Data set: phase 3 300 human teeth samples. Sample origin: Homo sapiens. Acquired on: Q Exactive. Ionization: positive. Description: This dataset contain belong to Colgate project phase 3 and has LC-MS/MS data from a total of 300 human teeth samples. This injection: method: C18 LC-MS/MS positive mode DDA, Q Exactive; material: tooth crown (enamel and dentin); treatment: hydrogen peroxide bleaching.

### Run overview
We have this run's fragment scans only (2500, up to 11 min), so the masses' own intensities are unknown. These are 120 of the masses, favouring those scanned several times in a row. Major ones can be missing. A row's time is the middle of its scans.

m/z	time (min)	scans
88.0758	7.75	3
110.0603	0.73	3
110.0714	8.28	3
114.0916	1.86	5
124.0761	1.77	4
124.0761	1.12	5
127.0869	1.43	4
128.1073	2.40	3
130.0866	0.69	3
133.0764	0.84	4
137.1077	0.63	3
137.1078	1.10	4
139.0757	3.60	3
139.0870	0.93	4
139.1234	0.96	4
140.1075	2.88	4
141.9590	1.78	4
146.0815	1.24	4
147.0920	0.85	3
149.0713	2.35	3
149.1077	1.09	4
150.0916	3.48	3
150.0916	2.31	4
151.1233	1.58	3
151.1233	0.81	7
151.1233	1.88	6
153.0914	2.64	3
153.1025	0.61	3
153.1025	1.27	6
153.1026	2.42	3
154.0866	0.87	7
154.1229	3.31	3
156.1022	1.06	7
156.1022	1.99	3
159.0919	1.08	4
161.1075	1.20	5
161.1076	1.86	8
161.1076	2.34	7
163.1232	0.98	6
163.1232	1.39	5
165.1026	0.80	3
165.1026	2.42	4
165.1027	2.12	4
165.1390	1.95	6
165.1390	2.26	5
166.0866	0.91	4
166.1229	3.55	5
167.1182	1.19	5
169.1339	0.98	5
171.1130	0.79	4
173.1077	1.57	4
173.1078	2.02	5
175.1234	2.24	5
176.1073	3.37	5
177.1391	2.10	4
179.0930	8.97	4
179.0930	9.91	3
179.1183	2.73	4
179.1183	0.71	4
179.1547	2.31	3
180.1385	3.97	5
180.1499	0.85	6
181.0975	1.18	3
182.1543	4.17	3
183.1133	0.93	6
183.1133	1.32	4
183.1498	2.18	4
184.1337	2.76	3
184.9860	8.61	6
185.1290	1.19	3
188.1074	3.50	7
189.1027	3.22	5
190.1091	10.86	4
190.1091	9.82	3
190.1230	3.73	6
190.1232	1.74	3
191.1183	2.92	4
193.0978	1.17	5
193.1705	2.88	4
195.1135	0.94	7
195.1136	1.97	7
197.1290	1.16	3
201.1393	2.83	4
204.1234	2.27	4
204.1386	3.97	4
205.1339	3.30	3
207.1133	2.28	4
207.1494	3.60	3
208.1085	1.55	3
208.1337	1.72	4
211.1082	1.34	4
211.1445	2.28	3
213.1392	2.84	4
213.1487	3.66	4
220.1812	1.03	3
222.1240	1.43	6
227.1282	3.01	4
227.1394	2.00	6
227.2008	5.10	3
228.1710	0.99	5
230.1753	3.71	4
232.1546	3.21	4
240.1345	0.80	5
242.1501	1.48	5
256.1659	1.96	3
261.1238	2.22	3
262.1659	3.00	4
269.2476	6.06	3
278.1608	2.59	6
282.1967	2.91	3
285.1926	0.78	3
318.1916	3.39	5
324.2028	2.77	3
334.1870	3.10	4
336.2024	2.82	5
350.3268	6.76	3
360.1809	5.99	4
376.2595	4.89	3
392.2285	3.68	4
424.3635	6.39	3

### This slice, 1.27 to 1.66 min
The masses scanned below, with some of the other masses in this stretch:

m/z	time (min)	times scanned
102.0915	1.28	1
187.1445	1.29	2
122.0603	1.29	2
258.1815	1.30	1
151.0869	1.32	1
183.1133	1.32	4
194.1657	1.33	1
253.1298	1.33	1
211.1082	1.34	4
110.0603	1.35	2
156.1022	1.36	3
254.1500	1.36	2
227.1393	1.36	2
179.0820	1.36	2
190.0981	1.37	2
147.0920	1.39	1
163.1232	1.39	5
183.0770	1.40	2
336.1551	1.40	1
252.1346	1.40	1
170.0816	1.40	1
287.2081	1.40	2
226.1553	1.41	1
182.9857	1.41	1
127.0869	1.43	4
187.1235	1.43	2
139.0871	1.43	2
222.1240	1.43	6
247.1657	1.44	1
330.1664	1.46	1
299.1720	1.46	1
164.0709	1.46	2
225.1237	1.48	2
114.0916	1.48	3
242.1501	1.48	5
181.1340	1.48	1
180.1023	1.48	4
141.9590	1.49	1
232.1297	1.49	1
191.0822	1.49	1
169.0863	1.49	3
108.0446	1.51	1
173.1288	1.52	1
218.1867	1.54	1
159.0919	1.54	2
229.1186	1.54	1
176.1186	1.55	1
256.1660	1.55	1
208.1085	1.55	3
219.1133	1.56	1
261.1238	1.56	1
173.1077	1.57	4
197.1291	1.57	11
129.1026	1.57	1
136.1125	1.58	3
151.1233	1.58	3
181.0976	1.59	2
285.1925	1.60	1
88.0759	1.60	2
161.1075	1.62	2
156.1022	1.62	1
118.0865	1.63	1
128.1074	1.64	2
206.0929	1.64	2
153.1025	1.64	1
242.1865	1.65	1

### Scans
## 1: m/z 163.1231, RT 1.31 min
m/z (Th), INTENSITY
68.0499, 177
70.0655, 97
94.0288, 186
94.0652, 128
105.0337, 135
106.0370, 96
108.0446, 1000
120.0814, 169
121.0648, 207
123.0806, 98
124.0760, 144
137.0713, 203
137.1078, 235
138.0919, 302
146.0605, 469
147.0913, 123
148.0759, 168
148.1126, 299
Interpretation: Ion C10H15N2+, likely [M+H]+ of C10H14N2; structure open. Some main peaks are unassigned, so the spectrum may be mixed.

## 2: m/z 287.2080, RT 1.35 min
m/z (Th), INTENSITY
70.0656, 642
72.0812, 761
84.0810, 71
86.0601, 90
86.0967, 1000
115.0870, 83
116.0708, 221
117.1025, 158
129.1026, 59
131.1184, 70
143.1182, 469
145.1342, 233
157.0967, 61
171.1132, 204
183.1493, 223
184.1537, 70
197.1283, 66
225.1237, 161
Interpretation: Ion formula probably C13H27N4O3+. (p = 0.56).
Annotated peaks: 70.0656 C4H8N+; 72.0812 C4H10N+; 84.0810 C5H10N+; 86.0601 C4H8NO+; 86.0967 C5H12N+; 115.0870 C5H11N2O+; 116.0708 C5H10NO2+; 117.1025 C5H13N2O+; 129.1026 C6H13N2O+; 131.1184 C6H15N2O+; 143.1182 C7H15N2O+; 145.1342 C7H17N2O+; 157.0967 C7H13N2O2+; 171.1132 C8H15N2O2+; 183.1493 C10H19N2O+; 197.1283 C10H17N2O2+ (loss of C3H10N2O)

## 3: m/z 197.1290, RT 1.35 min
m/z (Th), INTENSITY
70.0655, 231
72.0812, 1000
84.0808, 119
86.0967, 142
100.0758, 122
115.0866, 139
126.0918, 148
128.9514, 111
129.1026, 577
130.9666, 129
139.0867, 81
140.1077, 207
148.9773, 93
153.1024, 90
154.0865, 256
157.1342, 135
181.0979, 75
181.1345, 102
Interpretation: Ion formula probably C10H17N2O2+. (p = 0.75).
Annotated peaks: 70.0655 C4H8N+; 72.0812 C4H10N+; 84.0808 C5H10N+; 86.0967 C5H12N+; 100.0758 C5H10NO+ (loss of C5H7NO); 115.0866 C5H11N2O+ (loss of C5H6O); 126.0918 C7H12NO+ (loss of C3H5NO); 129.1026 C6H13N2O+ (loss of C4H4O); 139.0867 C7H11N2O+ (loss of C3H6O); 140.1077 C8H14NO+ (loss of C2H3NO); 153.1024 C8H13N2O+ (loss of C2H4O); 154.0865 C8H12NO2+ (loss of C2H5N); 181.0979 C9H13N2O2+ (loss of CH4)

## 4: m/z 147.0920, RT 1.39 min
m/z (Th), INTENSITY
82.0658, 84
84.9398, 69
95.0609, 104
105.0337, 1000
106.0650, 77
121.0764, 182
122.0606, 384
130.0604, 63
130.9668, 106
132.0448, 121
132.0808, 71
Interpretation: Ion formula probably C9H11N2+. Another ion of the same compound would help confirm this. Some main peaks are unassigned, so the spectrum may be mixed.

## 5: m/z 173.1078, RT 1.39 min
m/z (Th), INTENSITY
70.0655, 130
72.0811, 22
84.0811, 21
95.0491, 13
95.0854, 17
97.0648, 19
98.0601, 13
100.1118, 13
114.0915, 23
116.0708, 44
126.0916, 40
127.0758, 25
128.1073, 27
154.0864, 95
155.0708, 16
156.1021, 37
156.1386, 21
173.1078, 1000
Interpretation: Fragments with one fitting formula: 95.0854 C7H11+.

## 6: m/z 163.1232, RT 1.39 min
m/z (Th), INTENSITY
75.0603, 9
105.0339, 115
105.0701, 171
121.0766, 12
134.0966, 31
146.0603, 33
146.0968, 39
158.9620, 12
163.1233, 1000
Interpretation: Ion formula probably C10H15N2+. (p = 0.69).
Annotated peaks: 105.0701 C8H9+ (loss of C2H6N2); 121.0766 C7H9N2+ (loss of C3H6); 134.0966 C9H12N+ (loss of CH3N); 146.0968 C10H12N+ (loss of NH3); 163.1233 C10H15N2+ (precursor)

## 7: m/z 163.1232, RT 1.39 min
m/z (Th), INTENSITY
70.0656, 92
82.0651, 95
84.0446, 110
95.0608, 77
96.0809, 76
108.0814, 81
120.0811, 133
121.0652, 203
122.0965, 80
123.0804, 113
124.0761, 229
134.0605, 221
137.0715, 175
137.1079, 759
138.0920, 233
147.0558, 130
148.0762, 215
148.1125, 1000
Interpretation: The ion is C10H15N2+.

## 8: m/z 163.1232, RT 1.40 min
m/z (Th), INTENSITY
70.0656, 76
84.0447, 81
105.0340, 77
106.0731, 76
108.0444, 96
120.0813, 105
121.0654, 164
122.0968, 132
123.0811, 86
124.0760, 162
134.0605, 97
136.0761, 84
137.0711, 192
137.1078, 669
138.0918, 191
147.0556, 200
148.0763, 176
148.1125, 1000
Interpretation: The ion is C10H15N2+.

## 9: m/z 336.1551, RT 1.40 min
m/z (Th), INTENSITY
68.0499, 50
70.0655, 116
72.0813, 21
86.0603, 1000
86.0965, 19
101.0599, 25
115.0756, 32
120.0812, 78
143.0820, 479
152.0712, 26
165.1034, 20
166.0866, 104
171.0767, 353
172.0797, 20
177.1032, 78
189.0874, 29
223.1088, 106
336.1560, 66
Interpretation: Ion C16H22N3O5+, likely [M+H]+ of C16H21N3O5; structure open. (p = 0.99). Class: Carboxylic acids and derivatives.
Candidates for C16H21N3O5 [M+H]+, with the chance of each: O=C(CNC(=O)C1CC(O)CN1)NC(Cc1ccccc1)C(=O)O (in silico), p=0.22; not listed, p=0.78
Annotated peaks: 68.0499 C4H6N+; 70.0655 C4H8N+; 86.0603 C4H8NO+; 120.0812 C8H10N+; 143.0820 C6H11N2O2+; 166.0866 C9H12NO2+; 171.0767 C7H11N2O3+; 177.1032 C10H13N2O+; 223.1088 C11H15N2O3+; 336.1560 C16H22N3O5+ (precursor)

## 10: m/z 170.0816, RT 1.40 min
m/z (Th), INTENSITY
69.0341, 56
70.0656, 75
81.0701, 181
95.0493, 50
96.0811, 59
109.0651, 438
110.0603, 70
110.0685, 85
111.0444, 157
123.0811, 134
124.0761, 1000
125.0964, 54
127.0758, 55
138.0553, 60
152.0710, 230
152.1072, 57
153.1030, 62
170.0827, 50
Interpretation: The ion is C8H12NO3+. (p = 1.00).
Annotated peaks: 69.0341 C4H5O+; 70.0656 C4H8N+; 81.0701 C6H9+ (loss of C2H3NO3); 95.0493 C6H7O+ (loss of C2H5NO2); 96.0811 C6H10N+ (loss of C2H2O3); 109.0651 C7H9O+ (loss of CH3NO2); 110.0603 C6H8NO+ (loss of C2H4O2); 111.0444 C6H7O2+ (loss of C2H5NO); 124.0761 C7H10NO+ (loss of CH2O2); 127.0758 C7H11O2+ (loss of HNCO); 138.0553 C7H8NO2+ (loss of CH4O); 152.0710 C8H10NO2+ (loss of H2O); 170.0827 C8H12NO3+ (precursor)

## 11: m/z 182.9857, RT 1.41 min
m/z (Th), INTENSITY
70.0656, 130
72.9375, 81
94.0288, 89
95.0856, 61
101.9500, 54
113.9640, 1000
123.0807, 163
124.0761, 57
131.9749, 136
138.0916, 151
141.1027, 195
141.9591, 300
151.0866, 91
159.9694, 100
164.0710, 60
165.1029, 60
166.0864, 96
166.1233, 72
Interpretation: Probably not a sample metabolite as such: iron adduct ion, FeC5H7N2O2+. (p = 0.70)

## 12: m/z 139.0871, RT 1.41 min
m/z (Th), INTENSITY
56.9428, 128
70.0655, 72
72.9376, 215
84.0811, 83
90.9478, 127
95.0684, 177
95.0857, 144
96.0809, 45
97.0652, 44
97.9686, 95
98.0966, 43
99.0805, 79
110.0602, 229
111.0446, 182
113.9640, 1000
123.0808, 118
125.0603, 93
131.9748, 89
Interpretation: Ion formula probably C7H11N2O+. This scan alone may not settle the call. Some main peaks are unassigned, so the spectrum may be mixed.

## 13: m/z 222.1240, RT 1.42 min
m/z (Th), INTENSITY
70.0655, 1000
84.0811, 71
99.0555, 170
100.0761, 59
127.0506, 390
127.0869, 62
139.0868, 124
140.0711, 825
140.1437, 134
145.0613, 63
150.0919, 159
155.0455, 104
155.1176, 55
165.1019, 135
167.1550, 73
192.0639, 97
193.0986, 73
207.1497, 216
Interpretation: Ion formula probably C11H16N3O2+. (p = 0.88).
Annotated peaks: 70.0655 C4H8N+; 84.0811 C5H10N+; 99.0555 C4H7N2O+; 100.0761 C5H10NO+; 127.0506 C5H7N2O2+ (loss of C6H9N); 127.0869 C6H11N2O+ (loss of C5H5NO); 139.0868 C7H11N2O+ (loss of C4H5NO); 140.0711 C7H10NO2+ (loss of C4H6N2); 150.0919 C9H12NO+ (loss of C2H4N2O); 155.1176 C8H15N2O+ (loss of C3HNO); 165.1019 C9H13N2O+ (loss of C2H3NO); 193.0986 C10H13N2O2+ (loss of CH3N)

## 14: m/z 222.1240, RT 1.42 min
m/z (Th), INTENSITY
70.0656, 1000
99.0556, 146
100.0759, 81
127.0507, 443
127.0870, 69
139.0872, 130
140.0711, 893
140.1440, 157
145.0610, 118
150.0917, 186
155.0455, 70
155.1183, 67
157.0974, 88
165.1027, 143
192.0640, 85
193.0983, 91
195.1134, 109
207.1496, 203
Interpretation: Ion formula probably C11H16N3O2+. (p = 0.88).
Annotated peaks: 70.0656 C4H8N+; 99.0556 C4H7N2O+; 100.0759 C5H10NO+; 127.0507 C5H7N2O2+ (loss of C6H9N); 127.0870 C6H11N2O+ (loss of C5H5NO); 139.0872 C7H11N2O+ (loss of C4H5NO); 140.0711 C7H10NO2+ (loss of C4H6N2); 150.0917 C9H12NO+ (loss of C2H4N2O); 155.1183 C8H15N2O+ (loss of C3HNO); 157.0974 C7H13N2O2+ (loss of C4H3N); 165.1027 C9H13N2O+ (loss of C2H3NO); 193.0983 C10H13N2O2+ (loss of CH3N); 195.1134 C10H15N2O2+ (loss of HCN)

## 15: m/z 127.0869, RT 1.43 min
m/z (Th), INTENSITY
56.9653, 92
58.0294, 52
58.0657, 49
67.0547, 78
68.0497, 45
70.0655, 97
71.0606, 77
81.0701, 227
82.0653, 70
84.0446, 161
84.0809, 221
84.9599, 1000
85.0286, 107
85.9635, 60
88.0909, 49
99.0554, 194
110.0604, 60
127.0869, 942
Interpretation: Ion formula probably C6H11N2O+.

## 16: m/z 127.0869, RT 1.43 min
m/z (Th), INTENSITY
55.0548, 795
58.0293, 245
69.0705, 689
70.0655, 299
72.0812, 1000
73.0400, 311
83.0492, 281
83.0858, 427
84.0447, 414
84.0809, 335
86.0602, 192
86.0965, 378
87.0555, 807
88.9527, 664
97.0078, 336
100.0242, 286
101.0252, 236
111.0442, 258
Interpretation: The ion is C6H11N2O+. Possibly formed in the source. (p = 0.92).
Annotated peaks: 55.0548 C4H7+ (loss of C2H4N2O); 58.0293 C2H4NO+ (loss of C4H7N); 69.0705 C5H9+ (loss of CH2N2O); 70.0655 C4H8N+ (loss of C2H3NO); 72.0812 C4H10N+ (loss of C2HNO); 73.0400 C2H5N2O+ (loss of C4H6); 83.0492 C5H7O+ (loss of CH4N2); 84.0447 C4H6NO+ (loss of C2H5N); 84.0809 C5H10N+ (loss of HNCO); 86.0602 C4H8NO+ (loss of C2H3N); 87.0555 C3H7N2O+ (loss of C3H4)

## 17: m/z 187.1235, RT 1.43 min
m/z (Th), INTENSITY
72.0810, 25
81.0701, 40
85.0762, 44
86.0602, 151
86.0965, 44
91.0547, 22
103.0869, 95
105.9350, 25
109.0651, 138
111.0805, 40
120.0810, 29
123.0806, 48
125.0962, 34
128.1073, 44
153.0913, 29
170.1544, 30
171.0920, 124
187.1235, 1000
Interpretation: Ion formula probably C12H15N2+. This spectrum alone may not be enough to confirm it.

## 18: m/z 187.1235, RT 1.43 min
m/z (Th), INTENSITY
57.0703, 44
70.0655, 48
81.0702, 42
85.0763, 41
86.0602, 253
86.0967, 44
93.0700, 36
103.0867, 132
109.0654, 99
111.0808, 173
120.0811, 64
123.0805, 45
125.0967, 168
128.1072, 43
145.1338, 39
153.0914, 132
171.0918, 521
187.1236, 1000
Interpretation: Fragments with one fitting formula: 171.0918 C11H11N2+, 120.0811 C8H10N+, 93.0700 C7H9+, 81.0702 C6H9+, 57.0703 C4H9+.

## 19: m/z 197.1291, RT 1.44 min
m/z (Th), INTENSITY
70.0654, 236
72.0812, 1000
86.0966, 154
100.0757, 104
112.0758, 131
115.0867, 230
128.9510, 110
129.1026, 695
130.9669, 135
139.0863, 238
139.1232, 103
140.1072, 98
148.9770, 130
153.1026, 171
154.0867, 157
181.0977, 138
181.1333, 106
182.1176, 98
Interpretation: Ion formula probably C10H17N2O2+. (p = 0.75).
Annotated peaks: 70.0654 C4H8N+; 72.0812 C4H10N+; 86.0966 C5H12N+; 100.0757 C5H10NO+ (loss of C5H7NO); 112.0758 C6H10NO+ (loss of C4H7NO); 115.0867 C5H11N2O+ (loss of C5H6O); 129.1026 C6H13N2O+ (loss of C4H4O); 139.0863 C7H11N2O+ (loss of C3H6O); 139.1232 C8H15N2+ (loss of C2H2O2); 140.1072 C8H14NO+ (loss of C2H3NO); 153.1026 C8H13N2O+ (loss of C2H4O); 154.0867 C8H12NO2+ (loss of C2H5N); 181.0977 C9H13N2O2+ (loss of CH4)

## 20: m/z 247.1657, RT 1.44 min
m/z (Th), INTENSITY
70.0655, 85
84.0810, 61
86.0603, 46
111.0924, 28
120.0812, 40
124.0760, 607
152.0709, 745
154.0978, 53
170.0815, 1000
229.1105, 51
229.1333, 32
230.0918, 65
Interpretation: The ion is C11H23N2O4+. (p = 0.95).
Annotated peaks: 70.0655 C4H8N+; 84.0810 C5H10N+; 86.0603 C4H8NO+; 124.0760 C7H10NO+; 152.0709 C8H10NO2+; 170.0815 C8H12NO3+

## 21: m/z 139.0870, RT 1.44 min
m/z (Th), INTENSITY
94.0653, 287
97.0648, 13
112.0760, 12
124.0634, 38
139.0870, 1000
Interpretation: Ion formula probably C7H11N2O+. (p = 0.66).
Annotated peaks: 94.0653 C6H8N+ (loss of CH3NO); 97.0648 C6H9O+ (loss of CH2N2); 112.0760 C6H10NO+ (loss of HCN); 124.0634 C6H8N2O+•; 139.0870 C7H11N2O+ (precursor)

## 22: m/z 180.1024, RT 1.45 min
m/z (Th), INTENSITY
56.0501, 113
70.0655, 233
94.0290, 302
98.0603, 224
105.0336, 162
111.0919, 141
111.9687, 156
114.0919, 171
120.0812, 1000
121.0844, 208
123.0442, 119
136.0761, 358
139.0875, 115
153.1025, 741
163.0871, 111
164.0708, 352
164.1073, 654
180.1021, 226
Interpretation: Ion C10H14NO2+, likely [M+H]+ of C10H13NO2; structure open. (p = 0.85).
Candidates for C10H13NO2 [M+H]+, with the chance of each: Methyl l-phenylalaninate, COC(=O)C(N)Cc1ccccc1, p=0.16; not listed, p=0.84
Annotated peaks: 56.0501 C3H6N+; 70.0655 C4H8N+; 94.0290 C5H4NO+ (loss of C5H10O); 98.0603 C5H8NO+ (loss of C5H6O); 105.0336 C7H5O+ (loss of C3H9NO); 114.0919 C6H12NO+ (loss of C4H2O); 120.0812 C8H10N+ (loss of C2H4O2); 123.0442 C7H7O2+ (loss of C3H7N); 136.0761 C8H10NO+ (loss of C2H4O); 164.0708 C9H10NO2+ (loss of CH4); 180.1021 C10H14NO2+ (precursor)

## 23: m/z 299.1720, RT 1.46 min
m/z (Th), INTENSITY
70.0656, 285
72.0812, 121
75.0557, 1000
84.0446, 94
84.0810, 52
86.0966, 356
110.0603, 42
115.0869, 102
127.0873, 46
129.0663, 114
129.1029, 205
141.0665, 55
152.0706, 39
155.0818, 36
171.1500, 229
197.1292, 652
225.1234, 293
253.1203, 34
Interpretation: Ion C13H23N4O4+, likely [M+H]+ of C13H22N4O4; structure open. (p = 0.81).
Annotated peaks: 70.0656 C4H8N+; 72.0812 C4H10N+; 75.0557 C2H7N2O+; 84.0446 C4H6NO+; 84.0810 C5H10N+; 86.0966 C5H12N+; 110.0603 C6H8NO+; 115.0869 C5H11N2O+; 127.0873 C6H11N2O+; 129.0663 C5H9N2O2+; 129.1029 C6H13N2O+; 141.0665 C6H9N2O2+; 171.1500 C9H19N2O+; 197.1292 C10H17N2O2+; 225.1234 C11H17N2O3+ (loss of C2H6N2O)

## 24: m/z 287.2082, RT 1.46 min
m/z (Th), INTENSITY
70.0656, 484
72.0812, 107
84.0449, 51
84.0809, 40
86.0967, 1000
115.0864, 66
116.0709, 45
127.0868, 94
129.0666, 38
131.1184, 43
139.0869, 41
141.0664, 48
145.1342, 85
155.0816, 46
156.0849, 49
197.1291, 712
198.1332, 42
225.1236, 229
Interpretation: Ranked ion formulas (unconfirmed): C13H27N4O3+ 0.55. Top candidate: [M+H]+ of C13H26N4O3. Under C13H27N4O3+: fragments: 197.1291 C10H17N2O2+, 155.0816 C7H11N2O2+, 145.1342 C7H17N2O+, 141.0664 C6H9N2O2+, 139.0869 C7H11N2O+, 131.1184 C6H15N2O+, 127.0868 C6H11N2O+, 116.0709 C5H10NO2+, 115.0864 C5H11N2O+, 86.0967 C5H12N+, 84.0809 C5H10N+, 84.0449 C4H6NO+, 72.0812 C4H10N+, 70.0656 C4H8N+.

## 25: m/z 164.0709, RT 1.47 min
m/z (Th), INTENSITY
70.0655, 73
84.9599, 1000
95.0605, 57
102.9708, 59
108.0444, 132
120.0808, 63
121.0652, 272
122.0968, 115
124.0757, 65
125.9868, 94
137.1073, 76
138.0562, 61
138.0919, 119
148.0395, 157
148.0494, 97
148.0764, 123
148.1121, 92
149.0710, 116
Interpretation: Ion formula probably C9H10NO2+. Some main peaks are unassigned, so the spectrum may be mixed.

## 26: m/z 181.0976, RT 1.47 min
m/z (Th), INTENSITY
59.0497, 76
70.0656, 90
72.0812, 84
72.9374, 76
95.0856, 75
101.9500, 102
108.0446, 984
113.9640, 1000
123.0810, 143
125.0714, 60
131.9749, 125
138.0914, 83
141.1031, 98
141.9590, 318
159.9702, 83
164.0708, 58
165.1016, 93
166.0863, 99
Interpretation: The ion is C9H13N2O2+. This scan alone may not settle the call. Some main peaks are unassigned, so the spectrum may be mixed.

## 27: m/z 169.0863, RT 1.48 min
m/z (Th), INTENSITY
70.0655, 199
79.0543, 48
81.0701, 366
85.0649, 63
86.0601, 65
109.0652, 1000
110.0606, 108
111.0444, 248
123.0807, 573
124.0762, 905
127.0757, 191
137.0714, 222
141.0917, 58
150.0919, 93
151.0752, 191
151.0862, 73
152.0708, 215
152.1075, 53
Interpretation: Losses from the precursor: H2O to 151.0752, C2H2O to 127.0757, CH2O2 to 123.0807, C2H4O2 to 109.0652. Fragments with one fitting formula: 141.0917 C8H13O2+, 137.0714 C7H9N2O+, 127.0757 C7H11O2+, 124.0762 C7H10NO+, 123.0807 C8H11O+, 111.0444 C6H7O2+, 110.0606 C6H8NO+, 109.0652 C7H9O+, 85.0649 C5H9O+, 81.0701 C6H9+.

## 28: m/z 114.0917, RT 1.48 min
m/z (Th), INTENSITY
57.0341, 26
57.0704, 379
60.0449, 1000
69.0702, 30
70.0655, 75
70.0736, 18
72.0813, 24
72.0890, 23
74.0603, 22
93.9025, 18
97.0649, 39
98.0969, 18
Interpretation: Ion C6H12NO+, likely [M+H]+ of C6H11NO; structure open. (p = 0.79).
Annotated peaks: 57.0704 C4H9+ (loss of C2H3NO); 60.0449 C2H6NO+ (loss of C4H6); 70.0655 C4H8N+ (loss of C2H4O)

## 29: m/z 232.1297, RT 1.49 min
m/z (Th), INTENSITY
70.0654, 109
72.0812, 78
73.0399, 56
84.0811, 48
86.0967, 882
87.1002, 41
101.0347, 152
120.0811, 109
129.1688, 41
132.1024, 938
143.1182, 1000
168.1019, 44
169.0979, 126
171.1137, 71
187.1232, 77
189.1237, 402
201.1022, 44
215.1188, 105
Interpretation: Ion C9H18N3O4+, likely [M+H]+ of C9H17N3O4; structure open. (p = 0.99). Class: Carboxylic acids and derivatives.
Candidates for C9H17N3O4 [M+H]+, with the chance of each: CC(C)CC(NC(=O)CNC(N)=O)C(=O)O (in silico), p=0.09; CCC(C)C(NC(=O)CNC(N)=O)C(=O)O (in silico), p=0.03; not listed, p=0.88
Annotated peaks: 70.0654 C4H8N+; 72.0812 C4H10N+; 73.0399 C2H5N2O+; 84.0811 C5H10N+; 86.0967 C5H12N+; 101.0347 C3H5N2O2+; 120.0811 C8H10N+; 132.1024 C6H14NO2+; 143.1182 C7H15N2O+ (loss of C2H3NO3); 169.0979 C8H13N2O2+ (loss of CH5NO2); 171.1137 C8H15N2O2+ (loss of CH3NO2); 189.1237 C8H17N2O3+ (loss of HNCO)

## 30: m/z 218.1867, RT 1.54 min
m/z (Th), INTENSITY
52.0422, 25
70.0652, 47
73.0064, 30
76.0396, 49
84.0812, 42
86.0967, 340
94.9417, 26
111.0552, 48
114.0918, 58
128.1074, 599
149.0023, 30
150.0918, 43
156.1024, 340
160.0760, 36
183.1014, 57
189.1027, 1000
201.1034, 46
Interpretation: Ion formula probably C10H24N3O2+. Some main peaks are unassigned, so the spectrum may be mixed.

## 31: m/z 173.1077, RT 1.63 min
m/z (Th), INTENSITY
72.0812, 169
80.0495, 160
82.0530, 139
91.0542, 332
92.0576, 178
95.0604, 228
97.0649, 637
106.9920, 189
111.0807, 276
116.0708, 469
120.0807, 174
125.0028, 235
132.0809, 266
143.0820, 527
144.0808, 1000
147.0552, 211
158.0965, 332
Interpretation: The ion is C11H13N2+.

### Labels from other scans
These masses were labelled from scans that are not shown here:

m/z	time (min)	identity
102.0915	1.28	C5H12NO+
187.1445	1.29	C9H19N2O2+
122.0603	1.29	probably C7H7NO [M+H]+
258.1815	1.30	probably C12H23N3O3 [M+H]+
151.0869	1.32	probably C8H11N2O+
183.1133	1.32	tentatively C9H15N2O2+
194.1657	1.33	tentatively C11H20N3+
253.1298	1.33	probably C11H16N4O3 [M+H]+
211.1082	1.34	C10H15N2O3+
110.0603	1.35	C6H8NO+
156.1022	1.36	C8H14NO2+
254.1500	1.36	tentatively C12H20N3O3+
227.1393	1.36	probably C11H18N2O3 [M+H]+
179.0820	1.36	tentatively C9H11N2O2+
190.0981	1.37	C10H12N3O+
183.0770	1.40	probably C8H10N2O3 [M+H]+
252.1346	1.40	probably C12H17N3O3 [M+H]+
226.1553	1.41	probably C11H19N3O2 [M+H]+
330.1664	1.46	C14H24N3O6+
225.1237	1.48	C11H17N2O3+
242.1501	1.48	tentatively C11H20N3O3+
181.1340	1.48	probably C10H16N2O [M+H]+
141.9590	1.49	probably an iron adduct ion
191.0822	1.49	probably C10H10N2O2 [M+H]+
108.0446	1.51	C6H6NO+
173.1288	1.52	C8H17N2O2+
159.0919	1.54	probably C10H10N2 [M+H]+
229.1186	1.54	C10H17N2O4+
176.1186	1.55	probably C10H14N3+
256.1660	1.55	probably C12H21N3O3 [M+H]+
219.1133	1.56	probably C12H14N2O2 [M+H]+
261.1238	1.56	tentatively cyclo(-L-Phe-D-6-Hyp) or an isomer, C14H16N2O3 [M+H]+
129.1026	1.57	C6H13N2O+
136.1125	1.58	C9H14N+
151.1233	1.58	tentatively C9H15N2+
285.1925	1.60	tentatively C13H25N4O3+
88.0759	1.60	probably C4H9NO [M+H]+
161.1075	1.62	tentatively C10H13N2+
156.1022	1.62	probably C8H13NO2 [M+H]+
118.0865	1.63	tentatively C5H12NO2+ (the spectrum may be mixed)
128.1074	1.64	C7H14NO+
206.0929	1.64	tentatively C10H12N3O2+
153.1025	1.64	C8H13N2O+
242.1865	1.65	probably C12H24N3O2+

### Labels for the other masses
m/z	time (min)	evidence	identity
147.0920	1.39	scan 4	tentatively C9H11N2+ (the spectrum may be mixed)
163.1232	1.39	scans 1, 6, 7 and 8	probably C10H14N2 [M+H]+ (the spectrum may be mixed)
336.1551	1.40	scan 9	probably C16H21N3O5 [M+H]+
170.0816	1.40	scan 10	C8H12NO3+
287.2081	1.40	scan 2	tentatively C13H27N4O3+
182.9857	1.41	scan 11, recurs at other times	probably an iron adduct ion (perhaps background, or a peak's tail)
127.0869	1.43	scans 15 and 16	tentatively C6H11N2O+
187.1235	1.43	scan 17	tentatively C12H15N2+
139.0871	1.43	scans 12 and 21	tentatively C7H11N2O+ (the spectrum may be mixed)
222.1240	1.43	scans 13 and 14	tentatively C11H16N3O2+
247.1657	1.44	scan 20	C11H23N2O4+
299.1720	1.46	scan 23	probably C13H22N4O4 [M+H]+
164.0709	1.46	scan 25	tentatively C9H10NO2+ (the spectrum may be mixed)
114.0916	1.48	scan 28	probably C6H11NO [M+H]+
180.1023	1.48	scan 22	probably C10H13NO2 [M+H]+
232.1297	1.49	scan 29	probably C9H17N3O4 [M+H]+
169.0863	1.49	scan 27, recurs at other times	unknown (perhaps background, or a peak's tail)
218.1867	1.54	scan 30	tentatively C10H24N3O2+ (the spectrum may be mixed)
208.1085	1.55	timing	probably [M+NH4]+ of the molecule that gives 191.0822 (C10H10N2O2)
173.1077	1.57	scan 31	probably C11H13N2+
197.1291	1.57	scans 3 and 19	tentatively C10H17N2O2+
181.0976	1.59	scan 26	probably C9H13N2O2+ (the spectrum may be mixed)

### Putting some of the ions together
- At 1.49 min, 2 masses probably come from one molecule, C10H10N2O2: 191.0822 [M+H]+ and 208.1085 [M+NH4]+.